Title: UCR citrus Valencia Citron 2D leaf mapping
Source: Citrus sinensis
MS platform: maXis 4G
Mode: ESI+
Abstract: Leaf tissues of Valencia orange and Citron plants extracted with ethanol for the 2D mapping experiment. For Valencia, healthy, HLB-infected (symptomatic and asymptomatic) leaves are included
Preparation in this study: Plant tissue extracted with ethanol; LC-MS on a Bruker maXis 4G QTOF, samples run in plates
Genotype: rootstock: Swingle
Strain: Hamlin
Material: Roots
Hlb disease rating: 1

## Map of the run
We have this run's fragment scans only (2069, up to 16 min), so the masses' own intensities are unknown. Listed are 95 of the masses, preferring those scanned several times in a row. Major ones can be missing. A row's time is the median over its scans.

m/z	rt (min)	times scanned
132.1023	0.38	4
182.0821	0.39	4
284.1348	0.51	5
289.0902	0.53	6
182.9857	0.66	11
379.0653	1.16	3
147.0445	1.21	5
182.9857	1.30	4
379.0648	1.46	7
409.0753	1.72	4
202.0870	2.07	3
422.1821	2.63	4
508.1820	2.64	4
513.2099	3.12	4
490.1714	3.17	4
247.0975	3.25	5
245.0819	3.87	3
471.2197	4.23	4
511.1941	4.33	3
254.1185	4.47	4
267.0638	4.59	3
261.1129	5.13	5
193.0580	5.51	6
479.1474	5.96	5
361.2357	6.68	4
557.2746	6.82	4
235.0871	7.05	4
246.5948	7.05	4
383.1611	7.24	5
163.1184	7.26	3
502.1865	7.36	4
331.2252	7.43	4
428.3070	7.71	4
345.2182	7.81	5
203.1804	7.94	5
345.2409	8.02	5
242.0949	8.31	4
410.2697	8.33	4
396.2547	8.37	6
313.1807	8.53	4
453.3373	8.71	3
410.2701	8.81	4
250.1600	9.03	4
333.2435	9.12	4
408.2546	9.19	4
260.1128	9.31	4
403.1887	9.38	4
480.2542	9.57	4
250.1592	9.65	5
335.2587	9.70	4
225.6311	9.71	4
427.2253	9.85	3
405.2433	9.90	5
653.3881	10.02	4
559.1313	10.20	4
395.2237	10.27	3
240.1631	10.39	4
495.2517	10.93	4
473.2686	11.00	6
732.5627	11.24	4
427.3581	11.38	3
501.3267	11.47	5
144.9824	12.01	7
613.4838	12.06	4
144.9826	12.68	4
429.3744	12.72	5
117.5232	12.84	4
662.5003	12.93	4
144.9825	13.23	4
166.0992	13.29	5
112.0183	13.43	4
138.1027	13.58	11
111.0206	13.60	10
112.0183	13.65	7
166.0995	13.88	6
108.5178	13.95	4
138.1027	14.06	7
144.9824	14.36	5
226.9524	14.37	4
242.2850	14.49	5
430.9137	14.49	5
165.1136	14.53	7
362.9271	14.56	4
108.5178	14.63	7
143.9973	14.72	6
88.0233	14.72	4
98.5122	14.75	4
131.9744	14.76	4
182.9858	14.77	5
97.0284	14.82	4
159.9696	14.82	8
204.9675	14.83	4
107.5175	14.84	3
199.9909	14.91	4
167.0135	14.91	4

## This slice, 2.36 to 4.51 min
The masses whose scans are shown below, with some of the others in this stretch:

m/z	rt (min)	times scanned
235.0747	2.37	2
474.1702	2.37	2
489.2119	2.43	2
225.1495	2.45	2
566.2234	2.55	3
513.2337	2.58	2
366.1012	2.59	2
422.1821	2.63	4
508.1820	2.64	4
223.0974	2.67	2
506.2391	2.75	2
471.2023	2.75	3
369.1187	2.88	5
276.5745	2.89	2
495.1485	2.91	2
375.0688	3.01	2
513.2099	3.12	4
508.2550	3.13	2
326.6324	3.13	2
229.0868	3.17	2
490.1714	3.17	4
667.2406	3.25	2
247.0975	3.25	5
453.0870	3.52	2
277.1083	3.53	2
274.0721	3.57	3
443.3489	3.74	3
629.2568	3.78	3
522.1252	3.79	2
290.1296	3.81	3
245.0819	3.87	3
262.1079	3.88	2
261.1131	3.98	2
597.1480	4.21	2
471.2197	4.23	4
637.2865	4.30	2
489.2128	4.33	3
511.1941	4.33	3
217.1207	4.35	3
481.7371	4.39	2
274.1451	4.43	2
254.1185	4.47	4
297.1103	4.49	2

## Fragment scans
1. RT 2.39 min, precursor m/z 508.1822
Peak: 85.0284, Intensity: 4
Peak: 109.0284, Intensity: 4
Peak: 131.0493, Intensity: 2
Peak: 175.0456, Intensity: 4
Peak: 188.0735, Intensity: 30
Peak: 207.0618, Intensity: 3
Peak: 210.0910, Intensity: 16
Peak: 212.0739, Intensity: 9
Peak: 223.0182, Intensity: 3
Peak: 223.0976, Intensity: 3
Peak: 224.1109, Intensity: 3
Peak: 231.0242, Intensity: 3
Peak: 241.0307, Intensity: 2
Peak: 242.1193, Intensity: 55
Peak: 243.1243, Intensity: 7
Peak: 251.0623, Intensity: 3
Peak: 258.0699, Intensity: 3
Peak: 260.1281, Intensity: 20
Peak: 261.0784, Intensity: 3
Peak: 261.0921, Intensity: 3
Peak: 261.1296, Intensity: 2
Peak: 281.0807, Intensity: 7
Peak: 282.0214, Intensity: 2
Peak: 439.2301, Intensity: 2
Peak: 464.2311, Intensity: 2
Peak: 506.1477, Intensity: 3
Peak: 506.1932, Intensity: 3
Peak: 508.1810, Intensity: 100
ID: C24H30NO11+; most likely C24H29NO11 as [M+H]+. No structure assigned. Likely class: Quinolines and derivatives.
Peaks:
  85.0284: C4H5O2+
  109.0284: C6H5O2+
  131.0493: C9H7O+
  210.0910: C14H12NO+
  223.0976: C12H15O4+
  242.1193: C15H16NO2+
  260.1281: C15H18NO3+
  261.0921: C18H13O2+
  281.0807: C17H13O4+
  508.1810: C24H30NO11+ (precursor)

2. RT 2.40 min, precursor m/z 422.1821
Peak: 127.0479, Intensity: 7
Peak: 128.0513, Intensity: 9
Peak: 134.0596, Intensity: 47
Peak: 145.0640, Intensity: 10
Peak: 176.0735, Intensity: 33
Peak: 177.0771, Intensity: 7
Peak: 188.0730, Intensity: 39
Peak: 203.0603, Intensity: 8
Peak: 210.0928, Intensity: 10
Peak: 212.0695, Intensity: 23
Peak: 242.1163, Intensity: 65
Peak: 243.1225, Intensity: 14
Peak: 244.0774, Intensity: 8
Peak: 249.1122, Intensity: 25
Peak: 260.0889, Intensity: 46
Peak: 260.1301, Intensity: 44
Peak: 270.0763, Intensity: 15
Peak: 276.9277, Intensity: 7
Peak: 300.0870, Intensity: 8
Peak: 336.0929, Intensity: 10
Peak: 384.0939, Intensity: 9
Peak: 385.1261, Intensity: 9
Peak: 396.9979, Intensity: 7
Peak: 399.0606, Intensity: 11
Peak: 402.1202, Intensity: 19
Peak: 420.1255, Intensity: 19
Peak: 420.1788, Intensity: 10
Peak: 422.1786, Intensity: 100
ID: Neutral losses: C6H10O5 to 260.1301, C6H12O6 to 242.1163.

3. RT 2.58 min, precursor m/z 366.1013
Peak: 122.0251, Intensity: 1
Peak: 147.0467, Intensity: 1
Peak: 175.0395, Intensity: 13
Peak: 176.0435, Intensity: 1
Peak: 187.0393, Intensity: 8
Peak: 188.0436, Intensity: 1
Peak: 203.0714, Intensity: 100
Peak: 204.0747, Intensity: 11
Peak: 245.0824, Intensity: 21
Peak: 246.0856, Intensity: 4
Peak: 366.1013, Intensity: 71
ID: The ion is C17H20NO6S+.
Peaks:
  175.0395: C10H7O3+
  187.0393: C11H7O3+
  203.0714: C12H11O3+
  245.0824: C14H13O4+
  366.1013: C17H20NO6S+ (precursor)

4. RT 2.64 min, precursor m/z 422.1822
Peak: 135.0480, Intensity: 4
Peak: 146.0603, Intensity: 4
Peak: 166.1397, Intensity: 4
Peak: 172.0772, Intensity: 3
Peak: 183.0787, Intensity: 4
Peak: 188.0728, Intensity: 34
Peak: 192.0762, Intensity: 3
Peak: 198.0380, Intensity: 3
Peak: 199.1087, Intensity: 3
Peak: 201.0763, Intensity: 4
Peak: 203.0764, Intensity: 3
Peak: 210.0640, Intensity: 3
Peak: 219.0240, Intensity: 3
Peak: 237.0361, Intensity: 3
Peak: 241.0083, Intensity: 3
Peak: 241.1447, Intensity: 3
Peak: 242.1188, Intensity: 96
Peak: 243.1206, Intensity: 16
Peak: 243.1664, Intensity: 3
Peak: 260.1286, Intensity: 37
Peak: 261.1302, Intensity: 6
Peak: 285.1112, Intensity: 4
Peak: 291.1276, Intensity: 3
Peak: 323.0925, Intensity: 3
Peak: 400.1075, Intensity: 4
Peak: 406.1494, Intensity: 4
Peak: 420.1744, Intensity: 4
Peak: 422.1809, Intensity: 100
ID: C21H28NO8+; most likely C21H27NO8 as [M+H]+. No structure assigned.
Peaks:
  201.0763: C9H13O5+
  242.1188: C15H16NO2+
  260.1286: C15H18NO3+
  406.1494: C20H24NO8+ (CH4 lost)

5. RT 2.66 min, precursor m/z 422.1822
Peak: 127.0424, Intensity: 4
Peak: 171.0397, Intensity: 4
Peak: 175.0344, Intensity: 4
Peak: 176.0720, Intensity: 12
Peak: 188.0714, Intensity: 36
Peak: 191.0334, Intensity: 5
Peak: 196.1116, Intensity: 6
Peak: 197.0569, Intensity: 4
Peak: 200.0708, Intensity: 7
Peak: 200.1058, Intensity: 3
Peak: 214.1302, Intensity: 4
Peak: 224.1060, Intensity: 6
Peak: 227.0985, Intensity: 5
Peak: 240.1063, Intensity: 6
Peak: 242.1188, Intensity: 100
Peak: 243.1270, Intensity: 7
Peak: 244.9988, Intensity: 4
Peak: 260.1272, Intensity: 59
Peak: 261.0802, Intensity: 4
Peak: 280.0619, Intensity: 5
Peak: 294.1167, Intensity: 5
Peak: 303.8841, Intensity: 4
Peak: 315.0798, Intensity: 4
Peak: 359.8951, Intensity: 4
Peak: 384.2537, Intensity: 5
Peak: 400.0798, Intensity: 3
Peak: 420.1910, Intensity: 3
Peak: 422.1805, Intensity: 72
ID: C21H28NO8+; most likely C21H27NO8 as [M+H]+. No structure assigned.
Peaks:
  176.0720: C10H10NO2+
  188.0714: C11H10NO2+
  191.0334: C10H7O4+
  196.1116: C14H14N+
  200.0708: C12H10NO2+
  242.1188: C15H16NO2+
  260.1272: C15H18NO3+
  422.1805: C21H28NO8+ (precursor)

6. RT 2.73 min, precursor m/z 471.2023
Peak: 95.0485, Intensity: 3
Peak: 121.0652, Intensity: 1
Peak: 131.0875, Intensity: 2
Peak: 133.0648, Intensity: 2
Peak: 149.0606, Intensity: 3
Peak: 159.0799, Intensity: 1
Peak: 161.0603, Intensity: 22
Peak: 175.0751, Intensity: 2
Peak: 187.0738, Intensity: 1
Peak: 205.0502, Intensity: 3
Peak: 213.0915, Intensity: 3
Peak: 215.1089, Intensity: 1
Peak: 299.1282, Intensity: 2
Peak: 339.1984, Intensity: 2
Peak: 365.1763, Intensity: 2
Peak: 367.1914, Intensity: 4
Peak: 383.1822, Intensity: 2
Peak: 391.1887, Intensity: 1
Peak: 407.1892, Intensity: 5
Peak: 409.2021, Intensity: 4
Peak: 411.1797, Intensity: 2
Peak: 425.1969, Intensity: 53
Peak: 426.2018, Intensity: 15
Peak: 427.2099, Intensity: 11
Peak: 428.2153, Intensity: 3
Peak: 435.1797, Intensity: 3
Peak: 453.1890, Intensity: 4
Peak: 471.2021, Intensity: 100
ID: Tentative: Limonin (C26H30O8, [M+H]+), CC1(C)OC2CC(=O)OCC23C1CC(=O)C1(C)C3CCC2(C)C(c3ccoc3)OC(=O)C3OC321, or a close isomer.
Peaks:
  95.0485: C6H7O+
  121.0652: C8H9O+
  133.0648: C9H9O+
  149.0606: C9H9O2+
  159.0799: C11H11O+
  161.0603: C10H9O2+
  175.0751: C11H11O2+
  205.0502: C11H9O4+
  213.0915: C14H13O2+
  339.1984: C22H27O3+
  365.1763: C23H25O4+
  367.1914: C23H27O4+
  409.2021: C25H29O5+ (CH2O3 lost)
  411.1797: C24H27O6+ (C2H4O2 lost)
  425.1969: C25H29O6+ (CH2O2 lost)
  435.1797: C26H27O6+ (2 H2O lost)
  471.2021: C26H31O8+ (precursor)

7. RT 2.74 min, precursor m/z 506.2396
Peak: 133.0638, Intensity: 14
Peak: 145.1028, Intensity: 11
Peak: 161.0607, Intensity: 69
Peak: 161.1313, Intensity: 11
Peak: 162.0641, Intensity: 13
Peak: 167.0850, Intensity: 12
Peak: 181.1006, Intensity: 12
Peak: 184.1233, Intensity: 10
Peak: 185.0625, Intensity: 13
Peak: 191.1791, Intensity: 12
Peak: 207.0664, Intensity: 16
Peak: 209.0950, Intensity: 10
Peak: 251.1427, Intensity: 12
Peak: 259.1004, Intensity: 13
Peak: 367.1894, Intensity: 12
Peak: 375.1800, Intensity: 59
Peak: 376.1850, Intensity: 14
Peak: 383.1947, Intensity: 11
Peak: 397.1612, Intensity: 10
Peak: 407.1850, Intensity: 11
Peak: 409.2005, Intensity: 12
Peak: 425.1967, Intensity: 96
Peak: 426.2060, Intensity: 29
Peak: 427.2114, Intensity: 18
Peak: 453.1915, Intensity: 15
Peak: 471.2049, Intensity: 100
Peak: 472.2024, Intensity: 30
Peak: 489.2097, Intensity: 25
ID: C26H36NO9+; most likely C26H32O9 as [M+NH4]+. No structure assigned.
Peaks:
  161.0607: C10H9O2+
  167.0850: C13H11+
  181.1006: C14H13+
  191.1791: C14H23+
  207.0664: C11H11O4+
  251.1427: C18H19O+
  259.1004: C18H13NO+•
  367.1894: C23H27O4+
  375.1800: C21H27O6+
  383.1947: C19H29NO7+•
  407.1850: C25H27O5+
  409.2005: C25H29O5+
  425.1967: C25H29O6+
  426.2060: C25H30O6+•
  427.2114: C25H31O6+ (CH5NO3 lost)
  453.1915: C26H29O7+ (2 H2O + NH3 lost)
  471.2049: C26H31O8+ (H2O + NH3 lost)
Structure candidates for C26H32O9 [M+NH4]+, most likely first:
  Limonoate A-ring-lactone, CC1(C)OC2CC(=O)OCC23C1CC(=O)C1(C)C3CCC(C)(C(O)c2ccoc2)C12OC2C(=O)O 0.07
  CC1(C)OC(=O)CC(O)C2(C)C1CC(=O)C1(C)C2C(O)CC2(C)C(c3ccoc3)OC(=O)C3OC321 0.04
  something else 0.89

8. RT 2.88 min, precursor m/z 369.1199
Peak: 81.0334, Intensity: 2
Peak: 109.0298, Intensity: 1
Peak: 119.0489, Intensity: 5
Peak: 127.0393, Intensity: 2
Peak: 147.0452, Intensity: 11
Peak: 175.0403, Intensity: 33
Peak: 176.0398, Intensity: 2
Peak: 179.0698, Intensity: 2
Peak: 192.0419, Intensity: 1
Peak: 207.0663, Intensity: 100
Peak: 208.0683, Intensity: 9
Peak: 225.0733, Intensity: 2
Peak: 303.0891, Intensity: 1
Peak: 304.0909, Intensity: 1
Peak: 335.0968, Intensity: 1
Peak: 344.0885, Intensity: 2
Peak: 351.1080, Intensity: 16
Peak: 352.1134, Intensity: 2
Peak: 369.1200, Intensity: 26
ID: The ion is C17H21O9+.
Peaks:
  119.0489: C8H7O+
  147.0452: C9H7O2+
  175.0403: C10H7O3+
  207.0663: C11H11O4+
  351.1080: C17H19O8+ (H2O lost)
  369.1200: C17H21O9+ (precursor)

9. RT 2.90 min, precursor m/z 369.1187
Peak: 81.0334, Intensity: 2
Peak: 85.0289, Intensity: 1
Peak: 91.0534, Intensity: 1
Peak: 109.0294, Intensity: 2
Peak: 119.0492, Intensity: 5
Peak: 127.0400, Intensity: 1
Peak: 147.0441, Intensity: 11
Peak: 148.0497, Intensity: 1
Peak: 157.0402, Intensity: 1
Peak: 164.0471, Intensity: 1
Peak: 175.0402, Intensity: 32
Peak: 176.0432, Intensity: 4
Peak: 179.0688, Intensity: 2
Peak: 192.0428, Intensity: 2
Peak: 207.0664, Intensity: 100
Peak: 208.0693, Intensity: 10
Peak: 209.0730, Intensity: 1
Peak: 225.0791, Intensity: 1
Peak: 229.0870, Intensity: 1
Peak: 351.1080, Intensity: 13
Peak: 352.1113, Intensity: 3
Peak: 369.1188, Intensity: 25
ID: The ion is C17H21O9+.
Peaks:
  119.0492: C8H7O+
  147.0441: C9H7O2+
  175.0402: C10H7O3+
  207.0664: C11H11O4+
  351.1080: C17H19O8+ (H2O lost)
  369.1188: C17H21O9+ (precursor)

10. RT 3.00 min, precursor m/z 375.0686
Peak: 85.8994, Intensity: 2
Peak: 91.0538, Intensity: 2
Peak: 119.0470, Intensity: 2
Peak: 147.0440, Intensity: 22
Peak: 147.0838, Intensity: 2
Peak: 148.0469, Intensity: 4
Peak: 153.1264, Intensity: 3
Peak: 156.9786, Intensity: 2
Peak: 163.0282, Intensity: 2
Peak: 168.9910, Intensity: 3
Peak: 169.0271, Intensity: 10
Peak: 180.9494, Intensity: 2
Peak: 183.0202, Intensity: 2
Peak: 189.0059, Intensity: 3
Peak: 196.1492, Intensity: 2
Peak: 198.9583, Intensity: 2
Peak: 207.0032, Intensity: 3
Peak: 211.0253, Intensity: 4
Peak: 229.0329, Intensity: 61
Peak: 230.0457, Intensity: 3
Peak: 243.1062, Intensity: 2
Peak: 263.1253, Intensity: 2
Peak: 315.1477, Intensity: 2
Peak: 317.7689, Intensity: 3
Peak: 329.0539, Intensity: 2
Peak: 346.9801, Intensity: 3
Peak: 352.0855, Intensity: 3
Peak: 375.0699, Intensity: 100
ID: Ion formula probably C16H16NaO9+.
Peaks:
  147.0440: C9H7O2+
  169.0271: C9H6NaO2+
  211.0253: C9H7O6+
  229.0329: C7H10NaO7+
  375.0699: C16H16NaO9+ (precursor)

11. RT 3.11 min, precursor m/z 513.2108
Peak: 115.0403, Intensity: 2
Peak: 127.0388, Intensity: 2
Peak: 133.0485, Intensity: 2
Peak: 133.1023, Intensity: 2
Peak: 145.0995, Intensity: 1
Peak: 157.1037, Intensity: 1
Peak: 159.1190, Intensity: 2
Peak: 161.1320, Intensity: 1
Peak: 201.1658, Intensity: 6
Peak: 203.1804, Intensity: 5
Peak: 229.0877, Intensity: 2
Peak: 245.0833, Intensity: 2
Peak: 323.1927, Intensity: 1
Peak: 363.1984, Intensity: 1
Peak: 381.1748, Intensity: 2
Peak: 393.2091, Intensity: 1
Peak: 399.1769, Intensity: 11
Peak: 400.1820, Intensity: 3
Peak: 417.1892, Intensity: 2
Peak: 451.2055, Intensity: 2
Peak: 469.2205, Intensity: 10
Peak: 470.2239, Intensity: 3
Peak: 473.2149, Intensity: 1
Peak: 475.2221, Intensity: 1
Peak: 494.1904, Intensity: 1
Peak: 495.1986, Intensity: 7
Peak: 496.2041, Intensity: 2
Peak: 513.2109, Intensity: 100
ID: The ion is C26H34NaO9+.
Peaks:
  127.0388: C6H7O3+
  133.1023: C10H13+
  161.1320: C12H17+
  203.1804: C15H23+
  229.0877: C14H13O3+
  393.2091: C25H29O4+
  399.1769: C21H28NaO6+
  417.1892: C21H30NaO7+ (C5H4O2 lost)
  469.2205: C25H34NaO7+ (CO2 lost)
  495.1986: C26H32NaO8+ (H2O lost)
  513.2109: C26H34NaO9+ (precursor)

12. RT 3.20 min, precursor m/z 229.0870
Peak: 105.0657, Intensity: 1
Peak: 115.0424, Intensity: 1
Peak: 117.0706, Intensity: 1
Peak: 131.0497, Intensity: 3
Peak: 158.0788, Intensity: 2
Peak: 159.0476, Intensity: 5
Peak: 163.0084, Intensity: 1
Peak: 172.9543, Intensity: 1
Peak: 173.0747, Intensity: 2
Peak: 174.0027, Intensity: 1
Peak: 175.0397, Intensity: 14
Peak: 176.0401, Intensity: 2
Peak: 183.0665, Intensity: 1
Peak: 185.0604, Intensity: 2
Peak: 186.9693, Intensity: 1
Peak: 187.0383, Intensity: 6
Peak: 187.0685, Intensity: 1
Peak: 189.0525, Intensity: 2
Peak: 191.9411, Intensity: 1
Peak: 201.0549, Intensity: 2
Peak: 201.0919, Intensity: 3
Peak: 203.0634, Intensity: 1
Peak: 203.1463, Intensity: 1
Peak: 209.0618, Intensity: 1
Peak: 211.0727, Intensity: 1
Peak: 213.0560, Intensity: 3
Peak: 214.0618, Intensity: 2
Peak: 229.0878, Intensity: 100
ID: The ion is C14H13O3+. Likely class: Coumarins and derivatives.
Peaks:
  117.0706: C9H9+
  131.0497: C9H7O+ (C5H6O2 lost)
  175.0397: C10H7O3+ (C4H6 lost)
  185.0604: C12H9O2+ (C2H4O lost)
  201.0549: C12H9O3+ (C2H4 lost)
  201.0919: C13H13O2+ (CO lost)
  213.0560: C13H9O3+ (CH4 lost)
  214.0618: C13H10O3+•
  229.0878: C14H13O3+ (precursor)
Structure candidates, most likely first:
  Marmesin, CC(C)(O)C1Cc2cc3ccc(=O)oc3cc2O1 as [M+H-H2O]+ 0.25
  2-prop-1-en-2-yl-2,3-dihydrofuro[2,3-g]chromen-6-one, C=C(C)C1Cc2cc3oc(=O)ccc3cc2O1 as [M+H]+ 0.12
  angenomalin, C=C(C)C1Cc2c(ccc3ccc(=O)oc23)O1 as [M+H]+ 0.09
  something else 0.54

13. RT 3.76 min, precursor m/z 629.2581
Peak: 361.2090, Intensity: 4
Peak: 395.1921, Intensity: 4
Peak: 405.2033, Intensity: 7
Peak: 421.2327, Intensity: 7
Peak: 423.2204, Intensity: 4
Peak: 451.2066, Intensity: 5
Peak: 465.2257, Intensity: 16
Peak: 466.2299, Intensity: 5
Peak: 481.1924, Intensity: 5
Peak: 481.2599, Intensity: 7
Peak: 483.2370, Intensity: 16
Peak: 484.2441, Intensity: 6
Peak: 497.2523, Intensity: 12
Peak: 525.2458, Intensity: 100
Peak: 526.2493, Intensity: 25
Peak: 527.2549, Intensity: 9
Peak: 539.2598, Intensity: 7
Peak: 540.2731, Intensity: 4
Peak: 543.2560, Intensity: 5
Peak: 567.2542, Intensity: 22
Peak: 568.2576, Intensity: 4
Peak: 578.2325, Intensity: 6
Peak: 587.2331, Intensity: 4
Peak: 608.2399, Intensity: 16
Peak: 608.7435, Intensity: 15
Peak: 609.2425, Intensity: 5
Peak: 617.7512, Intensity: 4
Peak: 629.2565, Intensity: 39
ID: C31H42NaO12+; most likely C31H42O12 as [M+Na]+. No structure assigned.
Peaks:
  405.2033: C24H30NaO4+
  525.2458: C28H38NaO8+
  539.2598: C29H40NaO8+ (C2H2O4 lost)
  543.2560: C28H40NaO9+ (C3H2O3 lost)
  629.2565: C31H42NaO12+ (precursor)

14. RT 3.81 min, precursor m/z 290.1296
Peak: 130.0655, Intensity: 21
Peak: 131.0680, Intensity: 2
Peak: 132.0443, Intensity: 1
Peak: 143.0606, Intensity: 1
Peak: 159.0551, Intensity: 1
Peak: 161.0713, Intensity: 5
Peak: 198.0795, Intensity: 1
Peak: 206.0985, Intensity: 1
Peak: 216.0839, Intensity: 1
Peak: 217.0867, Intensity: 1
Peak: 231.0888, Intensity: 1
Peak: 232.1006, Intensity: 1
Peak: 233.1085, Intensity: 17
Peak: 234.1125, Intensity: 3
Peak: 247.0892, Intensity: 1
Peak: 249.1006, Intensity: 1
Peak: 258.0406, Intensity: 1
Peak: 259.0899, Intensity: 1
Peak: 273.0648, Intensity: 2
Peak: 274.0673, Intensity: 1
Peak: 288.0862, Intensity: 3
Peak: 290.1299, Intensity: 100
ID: C18H16N3O+; most likely C18H15N3O as [M+H]+. No structure assigned.
Peaks:
  130.0655: C9H8N+
  161.0713: C9H9N2O+
  233.1085: C16H13N2+ (C2H3NO lost)
  290.1299: C18H16N3O+ (precursor)

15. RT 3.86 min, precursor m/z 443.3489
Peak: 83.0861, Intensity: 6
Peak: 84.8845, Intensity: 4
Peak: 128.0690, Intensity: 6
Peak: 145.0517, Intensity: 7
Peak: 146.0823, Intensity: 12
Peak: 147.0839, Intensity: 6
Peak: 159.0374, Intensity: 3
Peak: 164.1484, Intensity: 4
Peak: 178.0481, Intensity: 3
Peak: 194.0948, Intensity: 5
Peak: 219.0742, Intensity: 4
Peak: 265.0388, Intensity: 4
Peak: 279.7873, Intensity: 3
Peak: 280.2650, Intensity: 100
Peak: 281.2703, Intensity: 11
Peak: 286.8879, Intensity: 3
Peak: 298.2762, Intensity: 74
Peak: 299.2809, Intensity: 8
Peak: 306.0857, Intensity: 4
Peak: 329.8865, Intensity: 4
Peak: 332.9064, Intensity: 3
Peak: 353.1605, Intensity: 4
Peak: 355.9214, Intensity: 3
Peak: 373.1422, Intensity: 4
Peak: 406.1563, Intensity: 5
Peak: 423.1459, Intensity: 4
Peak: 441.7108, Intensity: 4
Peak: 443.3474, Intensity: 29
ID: C24H47N2O5+; most likely C24H46N2O5 as [M+H]+. No structure assigned.
Peaks:
  83.0861: C6H11+
  146.0823: C6H12NO3+
  280.2650: C18H34NO+
  298.2762: C18H36NO2+
  443.3474: C24H47N2O5+ (precursor)
Structure candidates for C24H46N2O5 [M+H]+, most likely first:
  CCC1CCCC(C)CCC(OC2OC(C)C(O)C(N)C2O)C(CC)CCCNC1=O 0.46
  CCC1CCCC(CC)C(=O)NCCCC(C)C(OC2OC(C)C(O)C(N)C2O)CC1 0.13
  CCC1CCCC(C)C(=O)NCCCC(CC)C(OC2OC(C)C(O)C(N)C2O)CC1 0.06
  something else 0.35

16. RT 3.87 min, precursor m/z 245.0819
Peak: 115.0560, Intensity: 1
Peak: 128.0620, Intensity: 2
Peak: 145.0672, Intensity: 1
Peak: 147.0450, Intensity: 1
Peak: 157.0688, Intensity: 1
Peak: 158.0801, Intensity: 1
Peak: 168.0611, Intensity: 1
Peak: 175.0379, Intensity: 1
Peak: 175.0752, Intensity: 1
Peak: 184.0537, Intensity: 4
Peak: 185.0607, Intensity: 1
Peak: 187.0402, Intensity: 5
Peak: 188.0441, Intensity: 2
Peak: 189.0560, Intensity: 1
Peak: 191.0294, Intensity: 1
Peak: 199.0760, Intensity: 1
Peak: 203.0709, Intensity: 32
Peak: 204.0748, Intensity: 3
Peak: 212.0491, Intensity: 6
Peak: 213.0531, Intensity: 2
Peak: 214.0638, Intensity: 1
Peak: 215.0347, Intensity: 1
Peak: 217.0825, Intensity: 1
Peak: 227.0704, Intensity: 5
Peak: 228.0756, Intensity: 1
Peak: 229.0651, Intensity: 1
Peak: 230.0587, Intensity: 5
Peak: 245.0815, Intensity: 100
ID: C14H13O4+; most likely C14H12O4 as [M+H]+. No structure assigned.
Peaks:
  187.0402: C11H7O3+ (C3H6O lost)
  203.0709: C12H11O3+ (C2H2O lost)
  227.0704: C14H11O3+ (H2O lost)
  230.0587: C13H10O4+•
  245.0815: C14H13O4+ (precursor)
Structure candidates for C14H12O4 [M+H]+, most likely first:
  7-methoxy-8-[(E)-3-oxobut-1-enyl]chromen-2-one, COc1ccc2ccc(=O)oc2c1C=CC(C)=O 0.12
  Suberenone, COc1cc2oc(=O)ccc2cc1C=CC(C)=O 0.07
  something else 0.81

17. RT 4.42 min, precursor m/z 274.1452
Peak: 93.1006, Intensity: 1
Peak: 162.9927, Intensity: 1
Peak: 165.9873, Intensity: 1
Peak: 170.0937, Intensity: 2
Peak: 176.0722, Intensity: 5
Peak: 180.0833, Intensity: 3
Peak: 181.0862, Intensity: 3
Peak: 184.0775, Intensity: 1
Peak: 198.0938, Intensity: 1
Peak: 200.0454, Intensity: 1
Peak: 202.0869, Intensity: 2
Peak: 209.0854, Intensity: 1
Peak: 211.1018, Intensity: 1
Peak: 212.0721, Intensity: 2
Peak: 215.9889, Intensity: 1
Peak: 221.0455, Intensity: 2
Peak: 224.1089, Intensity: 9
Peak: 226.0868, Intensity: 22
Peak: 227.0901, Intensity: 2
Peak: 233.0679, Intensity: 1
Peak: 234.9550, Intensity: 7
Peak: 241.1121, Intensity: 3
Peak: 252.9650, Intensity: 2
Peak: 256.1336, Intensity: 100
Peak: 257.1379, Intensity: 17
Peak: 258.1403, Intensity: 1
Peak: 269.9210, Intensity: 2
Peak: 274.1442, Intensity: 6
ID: C16H20NO3+; most likely C16H19NO3 as [M+H]+. No structure assigned.
Peaks:
  176.0722: C10H10NO2+ (C6H10O lost)
  224.1089: C15H14NO+
  226.0868: C14H12NO2+
  256.1336: C16H18NO2+ (H2O lost)
  274.1442: C16H20NO3+ (precursor)
Structure candidates for C16H19NO3 [M+H]+, most likely first:
  COc1c(C=CC(C)(C)O)c(=O)n(C)c2ccccc12 0.45
  something else 0.55

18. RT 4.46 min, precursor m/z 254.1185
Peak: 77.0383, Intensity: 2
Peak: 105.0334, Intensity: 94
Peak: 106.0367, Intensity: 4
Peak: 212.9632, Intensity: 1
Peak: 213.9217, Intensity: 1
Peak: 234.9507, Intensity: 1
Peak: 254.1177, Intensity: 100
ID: The ion is C16H16NO2+.
Peaks:
  105.0334: C7H5O+
  254.1177: C16H16NO2+ (precursor)

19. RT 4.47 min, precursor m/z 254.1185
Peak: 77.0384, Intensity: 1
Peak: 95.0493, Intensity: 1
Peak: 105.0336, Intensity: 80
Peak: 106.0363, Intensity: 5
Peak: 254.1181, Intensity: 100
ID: The ion is C16H16NO2+.
Peaks:
  105.0336: C7H5O+
  254.1181: C16H16NO2+ (precursor)

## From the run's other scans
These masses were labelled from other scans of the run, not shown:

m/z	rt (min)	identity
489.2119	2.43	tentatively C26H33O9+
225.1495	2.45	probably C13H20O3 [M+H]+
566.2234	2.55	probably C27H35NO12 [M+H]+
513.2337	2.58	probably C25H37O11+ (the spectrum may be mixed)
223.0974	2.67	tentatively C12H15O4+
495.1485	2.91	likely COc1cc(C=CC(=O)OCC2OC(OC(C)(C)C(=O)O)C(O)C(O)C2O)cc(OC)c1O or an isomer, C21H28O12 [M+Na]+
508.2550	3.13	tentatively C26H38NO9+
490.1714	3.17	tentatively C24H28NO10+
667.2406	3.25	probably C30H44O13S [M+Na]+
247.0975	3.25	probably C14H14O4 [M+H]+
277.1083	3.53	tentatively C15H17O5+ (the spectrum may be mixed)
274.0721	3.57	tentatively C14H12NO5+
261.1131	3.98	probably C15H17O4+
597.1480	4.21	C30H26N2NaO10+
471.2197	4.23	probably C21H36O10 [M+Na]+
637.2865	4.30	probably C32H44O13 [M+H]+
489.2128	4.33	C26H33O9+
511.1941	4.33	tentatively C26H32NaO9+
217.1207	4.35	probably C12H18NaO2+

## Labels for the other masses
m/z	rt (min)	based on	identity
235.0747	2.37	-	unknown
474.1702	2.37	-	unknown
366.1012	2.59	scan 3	C17H20NO6S+
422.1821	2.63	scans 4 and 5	probably C21H27NO8 [M+H]+
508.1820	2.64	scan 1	probably C24H29NO11 [M+H]+
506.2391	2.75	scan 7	probably C26H32O9 [M+NH4]+
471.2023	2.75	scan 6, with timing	tentatively Limonin or an isomer, C26H30O8 [M+H]+, though it may just be [M+H-H2O]+ of the molecule that gives 506.2391 (C26H32O9)
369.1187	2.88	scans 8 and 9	C17H21O9+
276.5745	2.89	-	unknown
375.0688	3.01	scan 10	tentatively C16H16NaO9+
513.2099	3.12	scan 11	C26H34NaO9+
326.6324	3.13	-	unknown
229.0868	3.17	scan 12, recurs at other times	C14H13O3+ (perhaps background, or a peak's tail)
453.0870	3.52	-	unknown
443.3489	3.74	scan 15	probably C24H46N2O5 [M+H]+
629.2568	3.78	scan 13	probably C31H42O12 [M+Na]+
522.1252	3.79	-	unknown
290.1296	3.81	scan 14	probably C18H15N3O [M+H]+
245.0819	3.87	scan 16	probably C14H12O4 [M+H]+
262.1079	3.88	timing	probably [M+NH4]+ of the molecule that gives 245.0819 (C14H12O4)
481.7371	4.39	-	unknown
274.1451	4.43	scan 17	probably C16H19NO3 [M+H]+
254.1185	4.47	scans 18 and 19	C16H16NO2+
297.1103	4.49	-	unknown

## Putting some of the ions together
- At 3.87 min, 2 masses probably come from one molecule, C14H12O4: 245.0819 [M+H]+ and 262.1079 [M+NH4]+.